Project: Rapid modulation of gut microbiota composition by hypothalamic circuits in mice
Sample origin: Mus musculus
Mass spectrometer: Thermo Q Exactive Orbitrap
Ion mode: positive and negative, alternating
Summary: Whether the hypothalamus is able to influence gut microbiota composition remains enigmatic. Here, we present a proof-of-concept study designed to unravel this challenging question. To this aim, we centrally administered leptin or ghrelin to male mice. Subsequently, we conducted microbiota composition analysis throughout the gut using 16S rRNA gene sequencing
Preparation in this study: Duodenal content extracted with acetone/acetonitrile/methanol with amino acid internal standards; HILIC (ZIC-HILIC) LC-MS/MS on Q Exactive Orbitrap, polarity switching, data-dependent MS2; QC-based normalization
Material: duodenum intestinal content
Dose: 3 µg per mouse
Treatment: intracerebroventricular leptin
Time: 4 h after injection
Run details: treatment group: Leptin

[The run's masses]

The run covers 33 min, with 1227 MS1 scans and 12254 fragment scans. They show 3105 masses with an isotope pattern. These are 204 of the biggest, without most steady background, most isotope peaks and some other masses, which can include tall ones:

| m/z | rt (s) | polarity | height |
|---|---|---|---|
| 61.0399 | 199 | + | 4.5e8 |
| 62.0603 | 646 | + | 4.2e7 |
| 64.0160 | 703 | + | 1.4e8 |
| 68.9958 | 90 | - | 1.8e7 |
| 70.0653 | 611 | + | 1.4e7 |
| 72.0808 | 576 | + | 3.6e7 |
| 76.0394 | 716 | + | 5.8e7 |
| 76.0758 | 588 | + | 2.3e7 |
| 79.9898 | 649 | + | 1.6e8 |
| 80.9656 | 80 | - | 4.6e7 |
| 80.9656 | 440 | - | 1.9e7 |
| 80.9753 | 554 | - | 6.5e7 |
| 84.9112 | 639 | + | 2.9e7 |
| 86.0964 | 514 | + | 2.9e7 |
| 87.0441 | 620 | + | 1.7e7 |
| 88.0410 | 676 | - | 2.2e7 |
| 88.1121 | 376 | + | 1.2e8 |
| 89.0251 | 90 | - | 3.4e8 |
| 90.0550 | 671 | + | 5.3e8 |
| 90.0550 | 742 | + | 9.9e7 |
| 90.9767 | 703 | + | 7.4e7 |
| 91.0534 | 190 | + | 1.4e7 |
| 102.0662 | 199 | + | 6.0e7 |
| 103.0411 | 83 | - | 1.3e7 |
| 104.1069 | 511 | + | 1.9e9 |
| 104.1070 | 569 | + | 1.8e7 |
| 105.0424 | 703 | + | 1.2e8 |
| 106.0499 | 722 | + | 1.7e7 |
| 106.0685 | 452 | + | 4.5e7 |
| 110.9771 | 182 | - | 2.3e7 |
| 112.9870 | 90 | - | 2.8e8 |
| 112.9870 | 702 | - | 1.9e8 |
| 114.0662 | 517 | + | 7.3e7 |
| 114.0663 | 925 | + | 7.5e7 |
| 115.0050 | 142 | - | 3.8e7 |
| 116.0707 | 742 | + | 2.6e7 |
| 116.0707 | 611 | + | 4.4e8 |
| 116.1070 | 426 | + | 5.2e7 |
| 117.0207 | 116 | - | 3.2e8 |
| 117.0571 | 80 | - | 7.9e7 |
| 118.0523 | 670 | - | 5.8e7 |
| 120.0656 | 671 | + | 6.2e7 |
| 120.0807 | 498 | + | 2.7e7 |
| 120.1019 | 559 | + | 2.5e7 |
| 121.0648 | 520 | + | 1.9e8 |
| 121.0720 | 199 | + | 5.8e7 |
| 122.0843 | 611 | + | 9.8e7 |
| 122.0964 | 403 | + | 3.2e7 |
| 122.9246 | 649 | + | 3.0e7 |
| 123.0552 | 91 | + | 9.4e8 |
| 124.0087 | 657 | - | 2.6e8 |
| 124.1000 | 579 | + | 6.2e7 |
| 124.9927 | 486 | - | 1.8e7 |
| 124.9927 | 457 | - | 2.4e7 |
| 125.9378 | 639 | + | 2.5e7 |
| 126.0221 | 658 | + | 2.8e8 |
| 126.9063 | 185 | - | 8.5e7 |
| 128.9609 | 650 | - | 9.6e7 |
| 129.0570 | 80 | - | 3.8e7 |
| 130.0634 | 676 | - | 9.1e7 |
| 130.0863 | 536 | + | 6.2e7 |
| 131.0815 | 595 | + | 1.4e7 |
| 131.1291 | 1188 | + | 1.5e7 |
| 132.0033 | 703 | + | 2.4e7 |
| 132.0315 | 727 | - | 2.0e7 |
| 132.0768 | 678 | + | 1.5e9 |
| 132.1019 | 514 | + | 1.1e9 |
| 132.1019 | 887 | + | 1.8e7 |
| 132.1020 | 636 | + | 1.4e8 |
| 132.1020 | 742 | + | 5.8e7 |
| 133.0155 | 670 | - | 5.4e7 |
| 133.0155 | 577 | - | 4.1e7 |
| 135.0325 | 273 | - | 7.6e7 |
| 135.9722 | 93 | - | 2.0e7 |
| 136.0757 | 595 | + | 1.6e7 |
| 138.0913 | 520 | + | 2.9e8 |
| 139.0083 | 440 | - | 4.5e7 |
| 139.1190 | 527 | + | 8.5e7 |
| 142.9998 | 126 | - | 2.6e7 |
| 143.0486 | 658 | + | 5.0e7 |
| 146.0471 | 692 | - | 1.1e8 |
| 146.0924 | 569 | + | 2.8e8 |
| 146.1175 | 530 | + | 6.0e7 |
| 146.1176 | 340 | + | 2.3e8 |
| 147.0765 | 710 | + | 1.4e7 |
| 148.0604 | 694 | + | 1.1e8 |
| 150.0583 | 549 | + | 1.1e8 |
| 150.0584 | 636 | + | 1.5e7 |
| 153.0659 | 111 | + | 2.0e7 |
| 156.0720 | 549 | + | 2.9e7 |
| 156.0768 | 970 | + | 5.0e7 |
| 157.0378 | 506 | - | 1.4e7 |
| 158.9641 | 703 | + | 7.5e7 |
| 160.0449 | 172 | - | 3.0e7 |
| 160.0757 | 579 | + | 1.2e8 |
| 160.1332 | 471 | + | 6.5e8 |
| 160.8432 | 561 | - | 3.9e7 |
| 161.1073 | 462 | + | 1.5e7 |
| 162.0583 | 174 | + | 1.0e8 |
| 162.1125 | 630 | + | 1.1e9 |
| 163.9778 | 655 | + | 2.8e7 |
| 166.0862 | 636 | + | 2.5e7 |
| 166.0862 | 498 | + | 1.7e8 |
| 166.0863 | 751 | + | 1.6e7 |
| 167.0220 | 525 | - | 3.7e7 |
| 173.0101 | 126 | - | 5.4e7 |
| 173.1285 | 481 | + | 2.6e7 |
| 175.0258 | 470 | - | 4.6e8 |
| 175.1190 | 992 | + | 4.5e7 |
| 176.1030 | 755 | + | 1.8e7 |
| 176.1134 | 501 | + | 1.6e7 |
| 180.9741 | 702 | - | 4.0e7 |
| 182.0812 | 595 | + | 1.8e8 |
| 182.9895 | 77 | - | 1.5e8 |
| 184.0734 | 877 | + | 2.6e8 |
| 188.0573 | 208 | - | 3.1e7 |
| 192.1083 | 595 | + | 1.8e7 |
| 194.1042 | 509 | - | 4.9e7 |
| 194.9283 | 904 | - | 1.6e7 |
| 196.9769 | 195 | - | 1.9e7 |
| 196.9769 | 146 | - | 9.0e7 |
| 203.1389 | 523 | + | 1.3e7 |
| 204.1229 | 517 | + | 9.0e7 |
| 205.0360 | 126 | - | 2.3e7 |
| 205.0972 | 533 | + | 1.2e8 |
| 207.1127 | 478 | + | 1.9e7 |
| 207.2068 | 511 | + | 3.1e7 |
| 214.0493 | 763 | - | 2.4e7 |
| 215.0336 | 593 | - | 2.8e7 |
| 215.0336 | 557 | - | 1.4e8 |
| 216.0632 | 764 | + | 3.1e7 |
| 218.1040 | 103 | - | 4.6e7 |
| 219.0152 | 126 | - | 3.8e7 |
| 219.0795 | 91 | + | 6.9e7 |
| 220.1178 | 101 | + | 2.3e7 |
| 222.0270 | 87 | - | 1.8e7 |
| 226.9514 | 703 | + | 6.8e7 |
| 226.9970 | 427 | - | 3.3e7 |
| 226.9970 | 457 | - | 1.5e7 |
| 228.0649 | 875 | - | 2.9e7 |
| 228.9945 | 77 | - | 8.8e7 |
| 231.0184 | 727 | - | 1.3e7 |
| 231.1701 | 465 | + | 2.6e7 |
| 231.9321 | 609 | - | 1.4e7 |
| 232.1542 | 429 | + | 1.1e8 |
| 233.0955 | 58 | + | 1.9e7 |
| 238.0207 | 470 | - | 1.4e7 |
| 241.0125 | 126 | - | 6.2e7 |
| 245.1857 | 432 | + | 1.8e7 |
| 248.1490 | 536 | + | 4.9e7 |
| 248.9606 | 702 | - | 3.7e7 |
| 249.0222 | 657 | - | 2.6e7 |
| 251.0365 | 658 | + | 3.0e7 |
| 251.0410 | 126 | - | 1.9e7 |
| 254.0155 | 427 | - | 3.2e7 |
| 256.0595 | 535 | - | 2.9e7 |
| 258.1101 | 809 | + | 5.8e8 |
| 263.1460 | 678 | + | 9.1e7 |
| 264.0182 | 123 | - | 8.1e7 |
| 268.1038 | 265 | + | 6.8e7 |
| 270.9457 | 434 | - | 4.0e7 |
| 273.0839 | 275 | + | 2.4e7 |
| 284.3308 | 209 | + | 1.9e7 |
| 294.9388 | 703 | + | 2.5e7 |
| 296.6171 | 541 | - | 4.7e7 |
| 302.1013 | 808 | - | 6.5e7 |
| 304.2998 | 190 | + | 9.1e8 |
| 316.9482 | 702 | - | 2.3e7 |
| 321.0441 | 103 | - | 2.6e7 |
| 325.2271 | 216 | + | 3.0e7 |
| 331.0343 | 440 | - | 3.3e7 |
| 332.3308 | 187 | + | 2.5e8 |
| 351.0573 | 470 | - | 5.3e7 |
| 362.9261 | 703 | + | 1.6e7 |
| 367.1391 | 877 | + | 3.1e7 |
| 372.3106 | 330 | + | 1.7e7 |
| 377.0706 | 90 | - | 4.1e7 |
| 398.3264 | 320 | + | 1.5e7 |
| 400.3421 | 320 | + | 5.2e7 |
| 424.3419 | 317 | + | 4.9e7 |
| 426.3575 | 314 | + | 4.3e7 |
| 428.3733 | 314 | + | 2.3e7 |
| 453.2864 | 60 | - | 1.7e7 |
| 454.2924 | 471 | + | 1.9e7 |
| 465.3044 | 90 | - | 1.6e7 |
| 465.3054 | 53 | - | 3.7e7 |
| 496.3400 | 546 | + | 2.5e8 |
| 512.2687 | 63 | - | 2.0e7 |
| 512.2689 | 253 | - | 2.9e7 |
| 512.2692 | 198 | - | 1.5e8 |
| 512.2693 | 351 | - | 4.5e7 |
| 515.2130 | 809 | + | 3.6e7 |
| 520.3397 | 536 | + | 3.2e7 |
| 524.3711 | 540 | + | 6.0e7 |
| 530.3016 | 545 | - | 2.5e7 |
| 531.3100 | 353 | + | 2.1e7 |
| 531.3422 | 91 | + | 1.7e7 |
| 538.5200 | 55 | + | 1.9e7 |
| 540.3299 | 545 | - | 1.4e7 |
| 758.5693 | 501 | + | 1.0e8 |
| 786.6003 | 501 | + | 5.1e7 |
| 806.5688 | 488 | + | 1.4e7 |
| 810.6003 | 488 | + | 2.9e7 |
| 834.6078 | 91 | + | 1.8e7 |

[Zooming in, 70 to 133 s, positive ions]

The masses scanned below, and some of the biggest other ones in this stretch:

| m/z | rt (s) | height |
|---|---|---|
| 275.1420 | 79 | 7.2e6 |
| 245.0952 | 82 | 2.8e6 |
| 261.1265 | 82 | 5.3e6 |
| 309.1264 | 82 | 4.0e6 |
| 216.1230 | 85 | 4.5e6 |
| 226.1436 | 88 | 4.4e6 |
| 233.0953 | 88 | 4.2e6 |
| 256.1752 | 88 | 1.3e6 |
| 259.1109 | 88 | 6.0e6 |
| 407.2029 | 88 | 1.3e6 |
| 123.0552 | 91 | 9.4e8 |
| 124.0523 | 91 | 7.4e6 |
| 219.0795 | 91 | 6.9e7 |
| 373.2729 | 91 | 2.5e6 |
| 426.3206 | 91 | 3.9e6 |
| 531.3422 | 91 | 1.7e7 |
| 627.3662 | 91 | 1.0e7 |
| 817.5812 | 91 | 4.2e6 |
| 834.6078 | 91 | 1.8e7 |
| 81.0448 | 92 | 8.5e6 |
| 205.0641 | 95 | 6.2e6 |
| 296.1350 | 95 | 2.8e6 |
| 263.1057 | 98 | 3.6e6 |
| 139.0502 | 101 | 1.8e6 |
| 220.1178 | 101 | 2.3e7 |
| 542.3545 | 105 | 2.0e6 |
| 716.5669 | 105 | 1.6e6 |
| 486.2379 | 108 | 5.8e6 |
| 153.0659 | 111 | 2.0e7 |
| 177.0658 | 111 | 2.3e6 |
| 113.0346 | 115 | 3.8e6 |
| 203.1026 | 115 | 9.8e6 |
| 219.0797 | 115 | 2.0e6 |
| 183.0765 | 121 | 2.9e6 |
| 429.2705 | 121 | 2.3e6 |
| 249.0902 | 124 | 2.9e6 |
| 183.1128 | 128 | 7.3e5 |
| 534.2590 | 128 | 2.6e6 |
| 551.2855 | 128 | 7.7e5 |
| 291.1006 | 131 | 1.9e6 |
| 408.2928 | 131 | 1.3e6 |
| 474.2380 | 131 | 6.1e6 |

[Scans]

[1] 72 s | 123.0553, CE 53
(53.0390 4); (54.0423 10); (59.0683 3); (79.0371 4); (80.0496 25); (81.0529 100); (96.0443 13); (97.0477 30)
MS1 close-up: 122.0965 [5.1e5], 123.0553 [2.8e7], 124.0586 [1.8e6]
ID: The ion is C6H7N2O+. Much of the strong signal is not assigned to this ion.

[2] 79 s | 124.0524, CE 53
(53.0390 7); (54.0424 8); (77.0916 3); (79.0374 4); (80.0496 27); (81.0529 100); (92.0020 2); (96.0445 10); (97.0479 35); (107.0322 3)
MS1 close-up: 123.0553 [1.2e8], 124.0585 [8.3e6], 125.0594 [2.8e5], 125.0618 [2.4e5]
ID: Fragments with one fitting formula: 96.0445 C5H6NO+, 80.0496 C5H6N+, 53.0390 C4H5+. Formula: undetermined. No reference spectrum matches. The spectrum may be mixed.

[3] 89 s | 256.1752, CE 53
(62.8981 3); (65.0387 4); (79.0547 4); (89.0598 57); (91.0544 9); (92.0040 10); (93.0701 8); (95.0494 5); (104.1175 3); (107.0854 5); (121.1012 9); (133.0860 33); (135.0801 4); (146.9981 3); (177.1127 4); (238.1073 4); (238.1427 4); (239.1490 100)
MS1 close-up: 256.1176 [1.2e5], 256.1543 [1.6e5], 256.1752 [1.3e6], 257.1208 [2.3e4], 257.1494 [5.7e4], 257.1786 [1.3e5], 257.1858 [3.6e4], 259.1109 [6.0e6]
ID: Likely pentaethylene glycol, OCCOCCOCCOCCOCCO (C10H22O6, [M+NH4]+). Class: Organooxygen compounds.
Ranked candidates for C10H22O6 [M+NH4]+: pentaethylene glycol, OCCOCCOCCOCCOCCO: 87%; none of these: 13%
Peak assignments: m/z 65.0387 C5H5+; m/z 89.0598 C4H9O2+ (*CCOCCO); m/z 91.0544 C7H7+; m/z 93.0701 C7H9+; m/z 95.0494 C6H7O+; m/z 107.0854 C8H11+; m/z 121.1012 C9H13+; m/z 133.0860 C6H13O3+ (*CCOCCOCCO); m/z 239.1490 C10H23O6+

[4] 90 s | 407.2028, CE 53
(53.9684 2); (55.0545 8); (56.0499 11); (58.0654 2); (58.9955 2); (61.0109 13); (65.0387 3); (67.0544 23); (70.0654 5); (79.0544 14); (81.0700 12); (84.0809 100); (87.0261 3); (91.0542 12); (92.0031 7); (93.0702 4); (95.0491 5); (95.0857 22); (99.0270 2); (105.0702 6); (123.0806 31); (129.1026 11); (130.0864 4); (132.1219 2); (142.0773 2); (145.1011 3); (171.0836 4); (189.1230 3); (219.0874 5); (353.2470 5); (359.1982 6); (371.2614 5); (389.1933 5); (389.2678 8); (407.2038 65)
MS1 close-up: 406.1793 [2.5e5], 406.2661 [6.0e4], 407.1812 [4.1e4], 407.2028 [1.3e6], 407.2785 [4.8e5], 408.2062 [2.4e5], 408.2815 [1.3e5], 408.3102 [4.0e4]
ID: Likely formula C18H34N2O4S2 ([M+H]+, ion C18H35N2O4S2+).
Peak assignments: m/z 55.0545 C4H7+; m/z 56.0499 C3H6N+; m/z 61.0109 C2H5S+; m/z 67.0544 C5H7+; m/z 70.0654 C4H8N+; m/z 79.0544 C6H7+; m/z 81.0700 C6H9+; m/z 84.0809 C5H10N+; m/z 91.0542 C7H7+; m/z 95.0491 C6H7O+; m/z 95.0857 C7H11+; m/z 105.0702 C8H9+; m/z 123.0806 C8H11O+; m/z 129.1026 C6H13N2O+; m/z 130.0864 C6H12NO2+; m/z 219.0874 C10H19OS2+; m/z 389.1933 C18H33N2O3S2+; m/z 407.2038 C18H35N2O4S2+ (precursor)

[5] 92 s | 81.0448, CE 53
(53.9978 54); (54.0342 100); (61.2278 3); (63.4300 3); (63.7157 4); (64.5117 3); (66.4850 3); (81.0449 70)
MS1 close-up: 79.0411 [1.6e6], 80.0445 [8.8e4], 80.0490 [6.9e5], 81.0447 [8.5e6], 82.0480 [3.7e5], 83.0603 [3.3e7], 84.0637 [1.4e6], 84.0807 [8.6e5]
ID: Likely formula C4H4N2 ([M+H]+, ion C4H5N2+).
Ranked candidates for C4H4N2 [M+H]+: Pyrimidine, c1cncnc1: 29%; Pyridazine, c1ccnnc1: 7%; Pyrazine, c1cnccn1: 7%; none of these: 57%
Peak assignments: m/z 54.0342 C3H4N+; m/z 81.0449 C4H5N2+ (precursor)

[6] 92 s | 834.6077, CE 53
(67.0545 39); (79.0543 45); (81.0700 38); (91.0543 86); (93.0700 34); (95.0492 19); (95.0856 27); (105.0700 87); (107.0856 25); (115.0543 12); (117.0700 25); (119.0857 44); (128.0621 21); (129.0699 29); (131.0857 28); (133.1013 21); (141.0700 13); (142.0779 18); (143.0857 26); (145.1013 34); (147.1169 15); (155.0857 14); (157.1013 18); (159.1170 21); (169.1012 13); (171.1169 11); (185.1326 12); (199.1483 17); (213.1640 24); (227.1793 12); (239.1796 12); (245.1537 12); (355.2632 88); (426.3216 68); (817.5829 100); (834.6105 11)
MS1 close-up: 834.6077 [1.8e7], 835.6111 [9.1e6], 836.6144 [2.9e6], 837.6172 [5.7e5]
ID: Likely cholic acid, CC(CCC(=O)O)C1CCC2C3C(O)CC4CC(O)CCC4(C)C3CC(O)C12C or a close isomer (C24H40O5, [2M+NH4]+). Class: Steroids and steroid derivatives. Another ion of the same compound would help confirm this.
Peak assignments: m/z 67.0545 C5H7+; m/z 79.0543 C6H7+; m/z 81.0700 C6H9+; m/z 91.0543 C7H7+; m/z 93.0700 C7H9+; m/z 95.0492 C6H7O+; m/z 95.0856 C7H11+; m/z 105.0700 C8H9+; m/z 107.0856 C8H11+; m/z 115.0543 C9H7+; m/z 117.0700 C9H9+; m/z 119.0857 C9H11+; m/z 128.0621 C10H8+•; m/z 129.0699 C10H9+; m/z 131.0857 C10H11+; m/z 133.1013 C10H13+; m/z 141.0700 C11H9+; m/z 142.0779 C11H10+•; m/z 143.0857 C11H11+; m/z 145.1013 C11H13+; m/z 147.1169 C11H15+; m/z 155.0857 C12H11+; m/z 157.1013 C12H13+; m/z 159.1170 C12H15+; m/z 169.1012 C13H13+; m/z 171.1169 C13H15+; m/z 185.1326 C14H17+; m/z 199.1483 C15H19+; m/z 213.1640 C16H21+; m/z 227.1793 C17H23+; m/z 239.1796 C18H23+; m/z 245.1537 C16H21O2+; m/z 355.2632 C24H35O2+; m/z 426.3216 C24H44NO5+; m/z 817.5829 C48H81O10+; m/z 834.6105 C48H84NO10+ (precursor)

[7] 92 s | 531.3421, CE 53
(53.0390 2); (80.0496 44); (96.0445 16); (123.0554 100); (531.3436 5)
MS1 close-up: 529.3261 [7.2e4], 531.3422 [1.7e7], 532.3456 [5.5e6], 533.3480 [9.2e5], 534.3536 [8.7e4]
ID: Fragments with one fitting formula: 123.0554 C6H7N2O+, 96.0445 C5H6NO+, 80.0496 C5H6N+. Tentative formulas, best first: C30H47N2O6+, score 0.44. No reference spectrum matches.

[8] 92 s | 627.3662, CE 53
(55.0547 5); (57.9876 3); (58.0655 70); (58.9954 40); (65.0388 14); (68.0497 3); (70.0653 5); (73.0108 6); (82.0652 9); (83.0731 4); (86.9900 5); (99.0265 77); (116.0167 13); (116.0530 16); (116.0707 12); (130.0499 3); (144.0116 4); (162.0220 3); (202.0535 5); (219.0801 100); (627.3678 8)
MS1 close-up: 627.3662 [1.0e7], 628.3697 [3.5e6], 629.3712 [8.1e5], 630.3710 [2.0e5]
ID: Fragments with one fitting formula: 116.0707 C5H10NO2+, 82.0652 C5H8N+, 65.0388 C5H5+, 58.0655 C3H8N+, 55.0547 C4H7+. Formula: undetermined. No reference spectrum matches.

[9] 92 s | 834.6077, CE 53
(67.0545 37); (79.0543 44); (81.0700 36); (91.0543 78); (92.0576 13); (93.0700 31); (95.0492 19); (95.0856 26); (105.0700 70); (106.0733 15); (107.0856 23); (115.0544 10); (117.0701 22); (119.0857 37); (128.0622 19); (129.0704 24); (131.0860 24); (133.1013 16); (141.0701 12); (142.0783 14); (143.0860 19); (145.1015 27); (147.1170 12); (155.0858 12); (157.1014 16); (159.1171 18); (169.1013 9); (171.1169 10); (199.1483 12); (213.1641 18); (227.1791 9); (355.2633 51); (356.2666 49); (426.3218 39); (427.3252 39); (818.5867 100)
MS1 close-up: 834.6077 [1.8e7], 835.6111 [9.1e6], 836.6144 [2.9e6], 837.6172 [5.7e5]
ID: The ion is C48H84NO10+. Class: Steroids and steroid derivatives. Another ion of the same compound would help confirm this.
Peak assignments: m/z 67.0545 C5H7+; m/z 79.0543 C6H7+; m/z 81.0700 C6H9+; m/z 91.0543 C7H7+; m/z 93.0700 C7H9+; m/z 95.0492 C6H7O+; m/z 95.0856 C7H11+; m/z 105.0700 C8H9+; m/z 107.0856 C8H11+; m/z 115.0544 C9H7+; m/z 117.0701 C9H9+; m/z 119.0857 C9H11+; m/z 128.0622 C10H8+•; m/z 129.0704 C10H9+; m/z 131.0860 C10H11+; m/z 133.1013 C10H13+; m/z 141.0701 C11H9+; m/z 142.0783 C11H10+•; m/z 143.0860 C11H11+; m/z 145.1015 C11H13+; m/z 147.1170 C11H15+; m/z 155.0858 C12H11+; m/z 157.1014 C12H13+; m/z 159.1171 C12H15+; m/z 169.1013 C13H13+; m/z 171.1169 C13H15+; m/z 199.1483 C15H19+; m/z 213.1641 C16H21+; m/z 227.1791 C17H23+; m/z 355.2633 C24H35O2+; m/z 426.3218 C24H44NO5+

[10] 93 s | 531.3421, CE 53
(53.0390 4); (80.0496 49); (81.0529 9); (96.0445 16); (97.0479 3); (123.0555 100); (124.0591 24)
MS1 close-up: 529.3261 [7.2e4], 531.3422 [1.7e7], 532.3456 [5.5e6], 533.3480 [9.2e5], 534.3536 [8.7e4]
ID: Fragments with one fitting formula: 123.0555 C6H7N2O+, 96.0445 C5H6NO+, 80.0496 C5H6N+. Formula: undetermined. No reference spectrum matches.

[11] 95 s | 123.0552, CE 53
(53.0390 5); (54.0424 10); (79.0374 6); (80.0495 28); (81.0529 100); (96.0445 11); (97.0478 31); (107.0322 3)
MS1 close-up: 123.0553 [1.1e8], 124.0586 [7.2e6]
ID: The ion is C6H7N2O+. Much of the strong signal is not assigned to this ion.

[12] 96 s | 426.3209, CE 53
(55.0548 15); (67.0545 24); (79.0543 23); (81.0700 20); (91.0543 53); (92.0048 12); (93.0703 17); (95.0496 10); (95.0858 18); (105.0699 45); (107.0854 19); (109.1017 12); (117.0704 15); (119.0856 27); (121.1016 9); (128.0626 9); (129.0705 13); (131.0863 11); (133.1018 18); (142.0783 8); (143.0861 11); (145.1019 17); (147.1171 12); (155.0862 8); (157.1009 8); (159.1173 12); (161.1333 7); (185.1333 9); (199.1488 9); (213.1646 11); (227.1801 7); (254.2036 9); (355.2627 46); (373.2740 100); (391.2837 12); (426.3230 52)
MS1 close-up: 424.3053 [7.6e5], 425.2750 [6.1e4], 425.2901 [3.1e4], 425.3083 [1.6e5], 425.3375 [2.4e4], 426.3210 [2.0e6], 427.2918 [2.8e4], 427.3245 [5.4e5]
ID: Comes out with scan 6, and the two masses fit one molecule, C24H40O5, as [2M+NH4]+ there and [M+NH4]+ here. [M+NH4]+ of cholic acid (C24H40O5); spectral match. CC(CCC(=O)O)C1CCC2C3C(O)CC4CC(O)CCC4(C)C3CC(O)C12C Isomers are not excluded. (Lipids and lipid-like molecules > Steroids and steroid derivatives).
Peak assignments: m/z 55.0548 C4H7+; m/z 67.0545 C5H7+; m/z 79.0543 C6H7+; m/z 81.0700 C6H9+; m/z 91.0543 C7H7+; m/z 93.0703 C7H9+; m/z 95.0858 C7H11+; m/z 105.0699 C8H9+; m/z 107.0854 C8H11+; m/z 109.1017 C8H13+; m/z 117.0704 C9H9+; m/z 119.0856 C9H11+; m/z 121.1016 C9H13+; m/z 129.0705 C10H9+; m/z 131.0863 C10H11+; m/z 133.1018 C10H13+; m/z 143.0861 C11H11+; m/z 145.1019 C11H13+; m/z 147.1171 C11H15+; m/z 157.1009 C12H13+; m/z 159.1173 C12H15+; m/z 161.1333 C12H17+; m/z 185.1333 C14H17+; m/z 199.1488 C15H19+; m/z 213.1646 C16H21+; m/z 227.1801 C17H23+; m/z 355.2627 C24H35O2+; m/z 373.2740 C24H37O3+; m/z 391.2837 C24H39O4+; m/z 426.3230 C24H44NO5+ (precursor)

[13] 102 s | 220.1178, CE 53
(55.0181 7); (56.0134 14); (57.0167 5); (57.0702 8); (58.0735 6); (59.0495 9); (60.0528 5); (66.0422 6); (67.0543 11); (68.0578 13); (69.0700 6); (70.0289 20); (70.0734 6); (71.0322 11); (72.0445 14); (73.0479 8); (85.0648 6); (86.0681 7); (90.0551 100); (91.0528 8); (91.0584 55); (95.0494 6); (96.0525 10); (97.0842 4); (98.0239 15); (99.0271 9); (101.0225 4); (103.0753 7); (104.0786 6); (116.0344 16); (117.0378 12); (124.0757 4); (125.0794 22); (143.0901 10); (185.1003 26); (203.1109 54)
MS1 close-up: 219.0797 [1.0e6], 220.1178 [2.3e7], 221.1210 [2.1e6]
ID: Likely pantothenic acid, CC(C)(CO)C(O)C(=O)NCCC(=O)O (C9H17NO5, [M+H]+).

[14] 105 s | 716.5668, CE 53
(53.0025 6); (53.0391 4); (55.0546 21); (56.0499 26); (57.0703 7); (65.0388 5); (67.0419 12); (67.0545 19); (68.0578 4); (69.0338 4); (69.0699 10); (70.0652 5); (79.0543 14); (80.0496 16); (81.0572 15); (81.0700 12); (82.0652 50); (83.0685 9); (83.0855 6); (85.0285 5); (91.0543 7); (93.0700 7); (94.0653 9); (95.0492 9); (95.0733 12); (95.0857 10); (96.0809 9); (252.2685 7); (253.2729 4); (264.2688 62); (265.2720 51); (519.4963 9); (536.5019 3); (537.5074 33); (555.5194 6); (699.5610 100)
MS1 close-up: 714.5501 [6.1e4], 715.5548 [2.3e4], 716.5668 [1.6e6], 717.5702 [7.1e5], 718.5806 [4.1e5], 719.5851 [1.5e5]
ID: Ion formula probably C40H78NO9+. Class: Sphingolipids.
Peak assignments: m/z 53.0025 C3HO+; m/z 53.0391 C4H5+; m/z 55.0546 C4H7+; m/z 56.0499 C3H6N+; m/z 57.0703 C4H9+; m/z 65.0388 C5H5+; m/z 67.0545 C5H7+; m/z 69.0699 C5H9+; m/z 70.0652 C4H8N+; m/z 79.0543 C6H7+; m/z 80.0496 C5H6N+; m/z 81.0700 C6H9+; m/z 82.0652 C5H8N+; m/z 83.0855 C6H11+; m/z 85.0285 C4H5O2+; m/z 91.0543 C7H7+; m/z 93.0700 C7H9+; m/z 94.0653 C6H8N+; m/z 95.0492 C6H7O+; m/z 95.0857 C7H11+; m/z 96.0809 C6H10N+; m/z 252.2685 C17H34N+; m/z 264.2688 C18H34N+

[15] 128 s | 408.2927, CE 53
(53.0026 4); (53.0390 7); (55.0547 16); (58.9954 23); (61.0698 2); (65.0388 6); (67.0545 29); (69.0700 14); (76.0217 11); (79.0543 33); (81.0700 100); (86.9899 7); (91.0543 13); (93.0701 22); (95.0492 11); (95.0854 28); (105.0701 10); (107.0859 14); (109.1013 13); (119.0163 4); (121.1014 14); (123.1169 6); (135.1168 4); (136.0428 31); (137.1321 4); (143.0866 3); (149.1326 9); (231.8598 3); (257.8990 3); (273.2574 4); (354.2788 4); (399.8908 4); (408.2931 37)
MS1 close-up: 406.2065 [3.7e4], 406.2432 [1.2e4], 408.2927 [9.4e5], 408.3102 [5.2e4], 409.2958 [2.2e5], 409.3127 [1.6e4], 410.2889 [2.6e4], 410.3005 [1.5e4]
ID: Likely formula C24H41NO2S ([M+H]+, ion C24H42NO2S+). Class: Prenol lipids.
Ranked candidates for C24H41NO2S [M+H]+: COC(=O)C(N)CSCC=C(C)CCC=C(C)CCC=C(C)CCC=C(C)C: 35%; COC(=O)C(CS)NCC=C(C)CCC=C(C)CCC=C(C)CCC=C(C)C: 4%; COC(=O)C(N)CSC(C=C(C)CCC=C(C)C)CC=C(C)CCC=C(C)C: 3%; none of these: 58%
Peak assignments: m/z 53.0026 C3HO+; m/z 53.0390 C4H5+; m/z 55.0547 C4H7+; m/z 58.9954 C2H3S+; m/z 65.0388 C5H5+; m/z 67.0545 C5H7+; m/z 69.0700 C5H9+; m/z 76.0217 C2H6NS+; m/z 79.0543 C6H7+; m/z 81.0700 C6H9+; m/z 86.9899 C3H3OS+; m/z 91.0543 C7H7+; m/z 93.0701 C7H9+; m/z 95.0492 C6H7O+; m/z 95.0854 C7H11+; m/z 105.0701 C8H9+; m/z 107.0859 C8H11+; m/z 109.1013 C8H13+; m/z 121.1014 C9H13+; m/z 123.1169 C9H15+; m/z 135.1168 C10H15+; m/z 136.0428 C4H10NO2S+; m/z 149.1326 C11H17+; m/z 273.2574 C20H33+; m/z 408.2931 C24H42NO2S+ (precursor)

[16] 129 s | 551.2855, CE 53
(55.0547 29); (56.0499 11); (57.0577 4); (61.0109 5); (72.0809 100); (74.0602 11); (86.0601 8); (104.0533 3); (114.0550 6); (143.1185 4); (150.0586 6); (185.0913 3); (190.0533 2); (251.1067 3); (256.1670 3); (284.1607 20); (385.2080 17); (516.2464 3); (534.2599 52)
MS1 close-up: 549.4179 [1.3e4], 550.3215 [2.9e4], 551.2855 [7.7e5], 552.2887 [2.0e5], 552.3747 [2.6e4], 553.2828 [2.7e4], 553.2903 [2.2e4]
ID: Likely formula C22H39N5O8S ([M+NH4]+, ion C22H43N6O8S+). Class: Carboxylic acids and derivatives.
Ranked candidates for C22H39N5O8S [M+NH4]+: CSCCC(NC(=O)C(NC(=O)C(NC(=O)C(C)NC(=O)C(C)NC(C)=O)C(C)C)C(C)O)C(=O)O (in silico): 12%; none of these: 88%
Peak assignments: m/z 55.0547 C4H7+; m/z 56.0499 C3H6N+; m/z 61.0109 C2H5S+; m/z 72.0809 C4H10N+; m/z 74.0602 C3H8NO+; m/z 86.0601 C4H8NO+; m/z 114.0550 C5H8NO2+; m/z 143.1185 C7H15N2O+; m/z 150.0586 C5H12NO2S+; m/z 284.1607 C13H22N3O4+; m/z 385.2080 C17H29N4O6+; m/z 534.2599 C22H40N5O8S+

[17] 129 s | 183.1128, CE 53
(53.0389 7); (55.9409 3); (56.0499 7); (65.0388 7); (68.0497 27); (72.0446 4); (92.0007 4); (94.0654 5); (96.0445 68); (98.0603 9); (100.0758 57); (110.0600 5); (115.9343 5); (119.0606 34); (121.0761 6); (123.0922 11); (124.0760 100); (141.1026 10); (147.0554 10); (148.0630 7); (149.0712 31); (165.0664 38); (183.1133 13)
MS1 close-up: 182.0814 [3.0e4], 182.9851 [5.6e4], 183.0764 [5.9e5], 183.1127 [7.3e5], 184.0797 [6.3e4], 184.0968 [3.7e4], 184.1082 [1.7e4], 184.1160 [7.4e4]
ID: The ion is C9H15N2O2+.
Ranked candidates for C9H14N2O2 [M+H]+: CC(=O)NCCCN1CC=CC1=O (in silico): 8%; CC#CC(=O)NCCCNC(C)=O (in silico): 3%; none of these: 89%
Peak assignments: m/z 53.0389 C4H5+; m/z 56.0499 C3H6N+; m/z 65.0388 C5H5+; m/z 68.0497 C4H6N+; m/z 72.0446 C3H6NO+; m/z 94.0654 C6H8N+; m/z 96.0445 C5H6NO+; m/z 98.0603 C5H8NO+; m/z 100.0758 C5H10NO+; m/z 110.0600 C6H8NO+; m/z 119.0606 C7H7N2+; m/z 121.0761 C7H9N2+; m/z 123.0922 C7H11N2+; m/z 124.0760 C7H10NO+; m/z 141.1026 C7H13N2O+; m/z 149.0712 C8H9N2O+; m/z 183.1133 C9H15N2O2+ (precursor)

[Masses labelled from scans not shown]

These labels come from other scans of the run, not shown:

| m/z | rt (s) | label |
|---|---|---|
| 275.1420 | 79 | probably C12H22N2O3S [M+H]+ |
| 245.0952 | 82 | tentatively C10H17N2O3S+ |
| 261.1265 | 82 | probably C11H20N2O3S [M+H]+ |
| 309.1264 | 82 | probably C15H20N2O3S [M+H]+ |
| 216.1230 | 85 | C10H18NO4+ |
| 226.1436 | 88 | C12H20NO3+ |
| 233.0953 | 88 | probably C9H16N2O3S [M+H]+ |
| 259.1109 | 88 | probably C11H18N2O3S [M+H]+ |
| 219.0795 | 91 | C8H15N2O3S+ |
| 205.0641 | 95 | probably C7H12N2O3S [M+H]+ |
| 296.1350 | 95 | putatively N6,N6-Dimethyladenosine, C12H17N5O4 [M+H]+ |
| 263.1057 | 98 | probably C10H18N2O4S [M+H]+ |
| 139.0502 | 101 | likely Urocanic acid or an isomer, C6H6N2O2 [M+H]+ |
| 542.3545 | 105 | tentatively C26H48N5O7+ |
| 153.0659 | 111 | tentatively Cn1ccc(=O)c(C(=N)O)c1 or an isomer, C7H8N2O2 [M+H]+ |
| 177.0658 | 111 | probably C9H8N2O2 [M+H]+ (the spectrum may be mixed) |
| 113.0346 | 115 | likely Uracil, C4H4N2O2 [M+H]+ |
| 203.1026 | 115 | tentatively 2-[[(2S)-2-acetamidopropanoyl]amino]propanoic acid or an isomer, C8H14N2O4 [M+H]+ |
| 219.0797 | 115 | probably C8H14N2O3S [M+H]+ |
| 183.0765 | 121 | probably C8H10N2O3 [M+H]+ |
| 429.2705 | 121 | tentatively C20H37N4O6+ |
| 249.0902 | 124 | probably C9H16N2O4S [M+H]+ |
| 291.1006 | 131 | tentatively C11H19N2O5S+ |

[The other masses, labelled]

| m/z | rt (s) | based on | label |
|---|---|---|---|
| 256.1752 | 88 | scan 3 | likely pentaethylene glycol, C10H22O6 [M+NH4]+, usually a lab contaminant |
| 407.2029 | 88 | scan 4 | probably C18H34N2O4S2 [M+H]+ |
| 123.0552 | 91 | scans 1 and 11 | probably C6H7N2O+ (the spectrum may be mixed) |
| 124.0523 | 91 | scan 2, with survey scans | probably an isotope peak of 123.0552 |
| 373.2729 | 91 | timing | probably [M+H-2H2O]+ of the molecule that gives 426.3206 (putatively cholic acid) |
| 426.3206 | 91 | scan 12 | putatively cholic acid, C24H40O5 [M+NH4]+ |
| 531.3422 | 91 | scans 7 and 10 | unknown |
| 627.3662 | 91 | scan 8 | unknown |
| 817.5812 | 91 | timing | probably [2M+H]+ of the molecule that gives 426.3206 (putatively cholic acid) |
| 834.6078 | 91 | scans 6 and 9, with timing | probably [2M+NH4]+ of the molecule that gives 426.3206 (putatively cholic acid) |
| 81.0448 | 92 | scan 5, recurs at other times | probably C4H4N2 [M+H]+ (perhaps background, or a peak's tail) |
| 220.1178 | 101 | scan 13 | likely pantothenic acid, C9H17NO5 [M+H]+ |
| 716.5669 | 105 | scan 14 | tentatively C40H78NO9+ |
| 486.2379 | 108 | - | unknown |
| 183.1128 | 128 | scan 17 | C9H15N2O2+ |
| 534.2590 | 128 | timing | probably [M+H]+ of the molecule that gives 551.2855 (C22H39N5O8S) |
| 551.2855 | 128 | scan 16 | probably C22H39N5O8S [M+NH4]+ |
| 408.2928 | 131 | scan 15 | probably C24H41NO2S [M+H]+ |
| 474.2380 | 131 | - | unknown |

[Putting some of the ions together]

- At 91 s, 4 masses probably come from one molecule, putatively cholic acid (C24H40O5): 426.3206 [M+NH4]+, 373.2729 [M+H-2H2O]+, 817.5812 [2M+H]+ and 834.6078 [2M+NH4]+.
- At 128 s, 2 masses probably come from one molecule, C22H39N5O8S: 551.2855 [M+NH4]+ and 534.2590 [M+H]+.